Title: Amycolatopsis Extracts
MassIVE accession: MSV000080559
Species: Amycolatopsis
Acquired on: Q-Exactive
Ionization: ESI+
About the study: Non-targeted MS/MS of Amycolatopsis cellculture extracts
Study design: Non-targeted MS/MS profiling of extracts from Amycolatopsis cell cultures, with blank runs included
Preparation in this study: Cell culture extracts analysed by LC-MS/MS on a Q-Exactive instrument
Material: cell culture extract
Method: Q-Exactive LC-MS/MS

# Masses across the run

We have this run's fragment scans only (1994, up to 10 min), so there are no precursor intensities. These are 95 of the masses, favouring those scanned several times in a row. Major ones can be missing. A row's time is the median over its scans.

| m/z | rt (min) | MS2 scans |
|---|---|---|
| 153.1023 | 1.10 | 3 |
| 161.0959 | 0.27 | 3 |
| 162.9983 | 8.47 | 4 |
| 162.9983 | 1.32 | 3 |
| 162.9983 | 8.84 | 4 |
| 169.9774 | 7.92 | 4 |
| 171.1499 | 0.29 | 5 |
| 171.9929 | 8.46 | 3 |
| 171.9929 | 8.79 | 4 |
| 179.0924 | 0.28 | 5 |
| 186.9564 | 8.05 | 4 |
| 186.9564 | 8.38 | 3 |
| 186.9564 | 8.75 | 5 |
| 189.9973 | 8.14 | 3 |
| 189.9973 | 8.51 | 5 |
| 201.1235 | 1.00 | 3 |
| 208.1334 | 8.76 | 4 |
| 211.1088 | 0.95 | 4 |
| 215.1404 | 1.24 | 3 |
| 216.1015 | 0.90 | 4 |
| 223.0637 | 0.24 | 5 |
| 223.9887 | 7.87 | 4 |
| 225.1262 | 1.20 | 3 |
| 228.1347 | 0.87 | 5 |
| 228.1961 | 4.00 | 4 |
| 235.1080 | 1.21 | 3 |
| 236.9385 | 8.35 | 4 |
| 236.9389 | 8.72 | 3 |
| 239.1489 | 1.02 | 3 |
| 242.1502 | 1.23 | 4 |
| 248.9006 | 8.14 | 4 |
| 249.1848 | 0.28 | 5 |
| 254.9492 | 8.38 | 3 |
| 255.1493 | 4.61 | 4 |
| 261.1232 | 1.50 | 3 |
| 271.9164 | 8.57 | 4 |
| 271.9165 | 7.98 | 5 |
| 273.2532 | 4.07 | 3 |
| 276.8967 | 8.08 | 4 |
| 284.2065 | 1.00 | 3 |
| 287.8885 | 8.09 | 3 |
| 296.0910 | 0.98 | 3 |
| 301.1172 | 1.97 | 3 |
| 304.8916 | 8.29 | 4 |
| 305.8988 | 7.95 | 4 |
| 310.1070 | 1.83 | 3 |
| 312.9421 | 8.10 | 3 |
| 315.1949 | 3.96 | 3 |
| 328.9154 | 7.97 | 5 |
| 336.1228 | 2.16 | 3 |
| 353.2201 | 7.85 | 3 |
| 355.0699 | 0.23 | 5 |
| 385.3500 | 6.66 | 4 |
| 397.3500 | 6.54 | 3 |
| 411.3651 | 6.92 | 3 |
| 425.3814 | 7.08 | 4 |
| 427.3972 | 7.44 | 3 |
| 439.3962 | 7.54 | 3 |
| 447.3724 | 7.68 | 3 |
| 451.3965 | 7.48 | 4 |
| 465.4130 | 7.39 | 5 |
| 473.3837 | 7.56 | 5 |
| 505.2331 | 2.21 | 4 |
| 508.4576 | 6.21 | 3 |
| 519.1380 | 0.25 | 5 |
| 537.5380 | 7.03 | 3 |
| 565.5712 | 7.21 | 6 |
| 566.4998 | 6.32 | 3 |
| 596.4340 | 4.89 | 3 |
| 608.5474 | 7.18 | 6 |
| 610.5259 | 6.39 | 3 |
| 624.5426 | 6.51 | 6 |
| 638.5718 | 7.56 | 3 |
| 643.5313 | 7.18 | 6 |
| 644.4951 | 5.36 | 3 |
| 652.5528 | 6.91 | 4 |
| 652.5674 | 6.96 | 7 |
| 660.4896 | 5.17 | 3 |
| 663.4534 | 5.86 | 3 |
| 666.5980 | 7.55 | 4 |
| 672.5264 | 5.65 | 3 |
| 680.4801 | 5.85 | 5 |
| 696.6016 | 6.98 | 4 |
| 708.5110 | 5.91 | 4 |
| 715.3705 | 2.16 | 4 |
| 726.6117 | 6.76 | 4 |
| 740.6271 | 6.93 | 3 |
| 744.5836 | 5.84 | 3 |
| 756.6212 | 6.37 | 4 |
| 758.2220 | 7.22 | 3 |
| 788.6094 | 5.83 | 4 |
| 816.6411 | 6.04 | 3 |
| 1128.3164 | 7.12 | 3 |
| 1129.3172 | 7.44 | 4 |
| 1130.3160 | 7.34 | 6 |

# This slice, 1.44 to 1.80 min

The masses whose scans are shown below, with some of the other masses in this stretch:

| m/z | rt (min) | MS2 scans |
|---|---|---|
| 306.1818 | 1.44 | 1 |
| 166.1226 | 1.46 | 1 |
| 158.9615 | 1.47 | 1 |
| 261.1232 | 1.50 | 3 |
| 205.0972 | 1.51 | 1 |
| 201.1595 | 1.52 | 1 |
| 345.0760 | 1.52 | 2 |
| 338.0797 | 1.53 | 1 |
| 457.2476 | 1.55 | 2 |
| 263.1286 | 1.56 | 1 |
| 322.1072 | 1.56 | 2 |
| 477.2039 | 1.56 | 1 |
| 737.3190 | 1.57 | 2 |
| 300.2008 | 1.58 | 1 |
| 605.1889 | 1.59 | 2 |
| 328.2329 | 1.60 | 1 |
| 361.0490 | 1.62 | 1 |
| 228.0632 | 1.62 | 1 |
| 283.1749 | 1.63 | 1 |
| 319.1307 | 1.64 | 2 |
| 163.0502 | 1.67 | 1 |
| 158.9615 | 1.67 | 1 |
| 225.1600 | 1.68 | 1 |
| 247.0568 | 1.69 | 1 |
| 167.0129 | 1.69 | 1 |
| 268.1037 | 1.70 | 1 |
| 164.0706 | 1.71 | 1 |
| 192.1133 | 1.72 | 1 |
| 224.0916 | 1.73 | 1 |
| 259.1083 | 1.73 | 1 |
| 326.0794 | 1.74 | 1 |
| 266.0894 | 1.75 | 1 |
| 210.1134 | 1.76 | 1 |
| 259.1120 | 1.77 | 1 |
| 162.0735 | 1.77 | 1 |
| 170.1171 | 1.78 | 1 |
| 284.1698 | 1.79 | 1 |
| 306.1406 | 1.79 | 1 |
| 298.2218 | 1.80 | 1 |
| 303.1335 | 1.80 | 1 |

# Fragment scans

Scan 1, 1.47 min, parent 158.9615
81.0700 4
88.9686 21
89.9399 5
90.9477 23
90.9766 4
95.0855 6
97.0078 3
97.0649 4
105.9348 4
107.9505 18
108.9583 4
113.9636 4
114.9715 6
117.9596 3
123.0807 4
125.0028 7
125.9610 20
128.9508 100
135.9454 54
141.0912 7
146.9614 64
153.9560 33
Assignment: Likely salt cluster ion.

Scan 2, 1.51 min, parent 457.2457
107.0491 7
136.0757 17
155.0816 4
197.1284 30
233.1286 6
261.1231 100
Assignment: Tentatively Mabetailiamide, CC(C)C1NC(=O)C2CCCN2C(=O)C(Cc2ccc(O)cc2)NC(=O)C2CCCN2C1=O or a related isomer (C24H32N4O5, [M+H]+). Class: Carboxylic acids and derivatives.
Peak formulas, by exact mass: 261.1231 = C14H17N2O3+; 233.1286 = C13H17N2O2+; 197.1284 = C10H17N2O2+; 155.0816 = C7H11N2O2+; 136.0757 = C8H10NO+; 107.0491 = C7H7O+

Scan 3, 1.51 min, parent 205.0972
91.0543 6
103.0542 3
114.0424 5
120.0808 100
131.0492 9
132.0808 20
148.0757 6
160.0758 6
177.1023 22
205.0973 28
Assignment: Tentatively O=C1CNC(=O)C(Cc2ccccc2)N1 or a related isomer (C11H12N2O2, [M+H]+). Class: Carboxylic acids and derivatives.
Peak formulas, by exact mass: 205.0973 = C11H13N2O2+ (precursor); 177.1023 = C10H13N2O+ (CO lost); 160.0758 = C10H10NO+ (CH3NO lost); 148.0757 = C9H10NO+ (C2H3NO lost); 132.0808 = C9H10N+ (C2H3NO2 lost); 131.0492 = C9H7O+ (C2H6N2O lost); 120.0808 = C8H10N+ (C3H3NO2 lost); 91.0543 = C7H7+

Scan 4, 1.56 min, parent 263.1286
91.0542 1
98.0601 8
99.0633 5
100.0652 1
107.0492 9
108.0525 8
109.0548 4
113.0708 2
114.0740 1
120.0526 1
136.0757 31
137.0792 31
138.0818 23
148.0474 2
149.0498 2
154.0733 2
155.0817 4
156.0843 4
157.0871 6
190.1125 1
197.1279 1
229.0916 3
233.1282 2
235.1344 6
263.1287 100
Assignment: Losses from the precursor: CO to 235.1344. Low-mass fragments fit 113.0708 C5H9N2O+. No confident formula. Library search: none.

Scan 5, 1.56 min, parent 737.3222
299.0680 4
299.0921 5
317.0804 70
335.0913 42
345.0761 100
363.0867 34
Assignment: Best ion formula, uncertain: C40H49O13+.
Peak formulas, by exact mass: 363.0867 = C21H15O6+; 345.0761 = C21H13O5+; 335.0913 = C20H15O5+; 317.0804 = C20H13O4+; 299.0921 = C17H15O5+

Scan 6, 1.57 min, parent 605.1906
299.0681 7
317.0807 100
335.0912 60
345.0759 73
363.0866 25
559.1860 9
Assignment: Formula candidates: C35H29N2O8+, score 0.08. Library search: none.

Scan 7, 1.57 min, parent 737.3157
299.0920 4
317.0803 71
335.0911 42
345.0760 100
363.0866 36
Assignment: Best ion formula, uncertain: C40H49O13+.
Peak formulas, by exact mass: 363.0866 = C21H15O6+; 345.0760 = C21H13O5+; 335.0911 = C20H15O5+; 317.0803 = C20H13O4+; 299.0920 = C17H15O5+

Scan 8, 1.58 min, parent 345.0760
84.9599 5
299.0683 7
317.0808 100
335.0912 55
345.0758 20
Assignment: Best ion formula, uncertain: C21H13O5+.
Peak formulas, by exact mass: 345.0758 = C21H13O5+ (precursor); 317.0808 = C20H13O4+ (CO lost)

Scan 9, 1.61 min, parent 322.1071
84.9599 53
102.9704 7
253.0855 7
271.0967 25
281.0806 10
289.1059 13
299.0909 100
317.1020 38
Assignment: Likely calcium adduct ion: CaC13H20N3O4+.

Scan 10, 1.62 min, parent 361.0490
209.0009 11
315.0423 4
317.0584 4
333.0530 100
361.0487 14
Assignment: Losses from the precursor: CO to 333.0530. Formula candidates: C16H13N2O6S+, score 0.85. If right, neutral C16H12N2O6S, [M+H]+. Assuming C16H13N2O6S+: assigned product ions: 333.0530 C15H13N2O5S+, 209.0009 C8H5N2O3S+. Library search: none.

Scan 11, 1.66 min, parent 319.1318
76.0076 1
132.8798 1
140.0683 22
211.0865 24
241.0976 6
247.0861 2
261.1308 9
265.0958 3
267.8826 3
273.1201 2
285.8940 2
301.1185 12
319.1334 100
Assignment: Likely metal adduct ion.

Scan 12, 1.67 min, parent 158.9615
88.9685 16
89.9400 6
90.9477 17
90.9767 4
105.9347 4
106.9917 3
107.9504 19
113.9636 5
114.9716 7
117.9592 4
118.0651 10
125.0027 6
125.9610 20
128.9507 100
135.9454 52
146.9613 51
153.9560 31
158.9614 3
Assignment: Likely salt cluster ion.

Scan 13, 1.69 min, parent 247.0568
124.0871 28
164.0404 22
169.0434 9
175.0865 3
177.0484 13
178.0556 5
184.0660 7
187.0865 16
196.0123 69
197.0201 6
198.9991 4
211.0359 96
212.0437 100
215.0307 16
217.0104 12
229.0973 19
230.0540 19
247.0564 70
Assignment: Losses from the precursor: CH4O to 215.0307, 2 H2O to 211.0359. Formula candidates: C9H15N2O2S2+, score 0.33; C8H11N2O7+, score 0.16. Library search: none.

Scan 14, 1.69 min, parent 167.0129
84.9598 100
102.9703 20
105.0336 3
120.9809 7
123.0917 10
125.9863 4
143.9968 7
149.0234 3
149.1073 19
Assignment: Likely inorganic or metal-containing ion. This scan alone may not settle the call.

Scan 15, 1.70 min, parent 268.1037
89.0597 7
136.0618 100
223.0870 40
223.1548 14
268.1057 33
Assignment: Ion C10H14N5O4+, likely [M+H]+ of C10H13N5O4; structure open.
Possible structures for C10H13N5O4 [M+H]+ (probability): Adenosine, Nc1ncnc2c1ncn2C1OC(CO)C(O)C1O: 0.34; 2-(6-aminopurin-9-yl)-5-methoxyoxolane-3,4-diol, COC1OC(n2cnc3c(N)ncnc32)C(O)C1O: 0.06; 2-(hydroxymethyl)-5-(2-imino-1H-purin-9-yl)oxolane-3,4-diol, N=c1nc2c(c[nH]1)ncn2C1OC(CO)C(O)C1O: 0.05; none of these: 0.55
Peak formulas, by exact mass: 268.1057 = C10H14N5O4+ (precursor); 136.0618 = C5H6N5+; 89.0597 = C4H9O2+

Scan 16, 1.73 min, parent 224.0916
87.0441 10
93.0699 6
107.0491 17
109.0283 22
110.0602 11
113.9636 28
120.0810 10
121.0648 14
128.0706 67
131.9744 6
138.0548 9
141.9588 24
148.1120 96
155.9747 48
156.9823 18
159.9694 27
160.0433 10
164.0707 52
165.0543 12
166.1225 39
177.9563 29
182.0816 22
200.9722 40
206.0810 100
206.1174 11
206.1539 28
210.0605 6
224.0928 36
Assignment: Ion C11H14NO4+, likely [M+H]+ of C11H13NO4; structure open.
Peak formulas, by exact mass: 224.0928 = C11H14NO4+ (precursor); 206.0810 = C11H12NO3+ (H2O lost); 182.0816 = C9H12NO3+ (C2H2O lost); 165.0543 = C9H9O3+ (C2H5NO lost); 164.0707 = C9H10NO2+ (C2H4O2 lost); 138.0548 = C7H8NO2+ (C4H6O2 lost); 128.0706 = C6H10NO2+ (C5H4O2 lost); 121.0648 = C8H9O+; 120.0810 = C8H10N+; 110.0602 = C6H8NO+; 109.0283 = C6H5O2+; 107.0491 = C7H7O+; 93.0699 = C7H9+; 87.0441 = C4H7O2+

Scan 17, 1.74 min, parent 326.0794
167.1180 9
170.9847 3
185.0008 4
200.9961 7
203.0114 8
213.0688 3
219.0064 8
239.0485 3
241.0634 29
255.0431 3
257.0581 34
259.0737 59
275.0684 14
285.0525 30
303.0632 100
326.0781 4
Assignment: Likely iron adduct ion: FeC12H20N3O4+.

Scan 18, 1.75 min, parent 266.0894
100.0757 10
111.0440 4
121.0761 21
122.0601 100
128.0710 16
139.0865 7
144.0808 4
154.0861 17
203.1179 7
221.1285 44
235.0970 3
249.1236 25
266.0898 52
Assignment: Low-mass fragments fit 128.0710 C6H10NO2+, 121.0761 C7H9N2+. No confident formula. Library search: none.

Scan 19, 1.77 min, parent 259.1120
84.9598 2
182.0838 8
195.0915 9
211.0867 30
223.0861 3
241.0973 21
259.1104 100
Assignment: Likely calcium adduct ion: CaC11H20N2ONa+.

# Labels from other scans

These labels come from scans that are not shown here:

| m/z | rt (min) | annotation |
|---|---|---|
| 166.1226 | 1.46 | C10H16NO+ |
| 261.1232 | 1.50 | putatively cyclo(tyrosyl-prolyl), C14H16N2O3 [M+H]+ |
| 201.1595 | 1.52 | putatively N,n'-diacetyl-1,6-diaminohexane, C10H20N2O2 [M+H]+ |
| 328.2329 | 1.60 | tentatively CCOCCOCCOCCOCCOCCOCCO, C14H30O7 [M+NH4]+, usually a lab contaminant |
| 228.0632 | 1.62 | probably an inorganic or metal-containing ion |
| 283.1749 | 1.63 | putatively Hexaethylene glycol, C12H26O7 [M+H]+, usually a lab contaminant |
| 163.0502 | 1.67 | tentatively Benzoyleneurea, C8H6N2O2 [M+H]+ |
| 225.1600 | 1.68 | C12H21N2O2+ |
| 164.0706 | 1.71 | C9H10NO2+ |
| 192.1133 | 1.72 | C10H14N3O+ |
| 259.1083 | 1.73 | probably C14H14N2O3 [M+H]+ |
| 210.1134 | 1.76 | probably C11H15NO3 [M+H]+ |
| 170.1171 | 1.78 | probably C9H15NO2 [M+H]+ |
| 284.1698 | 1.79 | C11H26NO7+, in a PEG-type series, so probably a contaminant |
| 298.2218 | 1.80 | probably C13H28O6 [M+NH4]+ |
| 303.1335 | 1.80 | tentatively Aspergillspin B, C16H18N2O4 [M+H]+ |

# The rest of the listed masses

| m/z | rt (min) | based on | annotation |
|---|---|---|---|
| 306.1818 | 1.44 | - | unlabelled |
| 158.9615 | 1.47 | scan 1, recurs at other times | probably a salt cluster ion (perhaps background, or a peak's tail) |
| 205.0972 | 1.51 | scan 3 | tentatively O=C1CNC(=O)C(Cc2ccccc2)N1 or an isomer, C11H12N2O2 [M+H]+ |
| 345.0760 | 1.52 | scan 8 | tentatively C21H13O5+ |
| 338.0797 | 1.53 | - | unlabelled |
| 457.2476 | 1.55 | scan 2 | tentatively Mabetailiamide or an isomer, C24H32N4O5 [M+H]+ |
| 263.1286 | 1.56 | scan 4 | unlabelled |
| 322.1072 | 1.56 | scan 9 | probably a calcium adduct ion |
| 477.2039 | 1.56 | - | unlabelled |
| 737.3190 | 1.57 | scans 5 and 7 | tentatively C40H49O13+ |
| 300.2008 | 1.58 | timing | probably [M+NH4]+ of the molecule that gives 283.1749 (putatively Hexaethylene glycol), usually a lab contaminant |
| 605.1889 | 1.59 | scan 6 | unlabelled |
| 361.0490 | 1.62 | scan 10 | unlabelled |
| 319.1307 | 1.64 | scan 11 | probably a metal adduct ion |
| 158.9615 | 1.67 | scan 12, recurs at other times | probably a salt cluster ion (perhaps background, or a peak's tail) |
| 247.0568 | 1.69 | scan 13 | unlabelled |
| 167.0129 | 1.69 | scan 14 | probably an inorganic or metal-containing ion |
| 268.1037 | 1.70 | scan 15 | probably C10H13N5O4 [M+H]+ |
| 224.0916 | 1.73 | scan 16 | probably C11H13NO4 [M+H]+ |
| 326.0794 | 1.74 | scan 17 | probably an iron adduct ion |
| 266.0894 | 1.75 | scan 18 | unlabelled |
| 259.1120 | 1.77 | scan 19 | probably a calcium adduct ion |
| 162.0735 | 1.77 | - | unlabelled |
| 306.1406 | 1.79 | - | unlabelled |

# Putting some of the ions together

- At 1.63 min, 2 masses probably come from one molecule, putatively Hexaethylene glycol (C12H26O7), usually a lab contaminant: 283.1749 [M+H]+ and 300.2008 [M+NH4]+.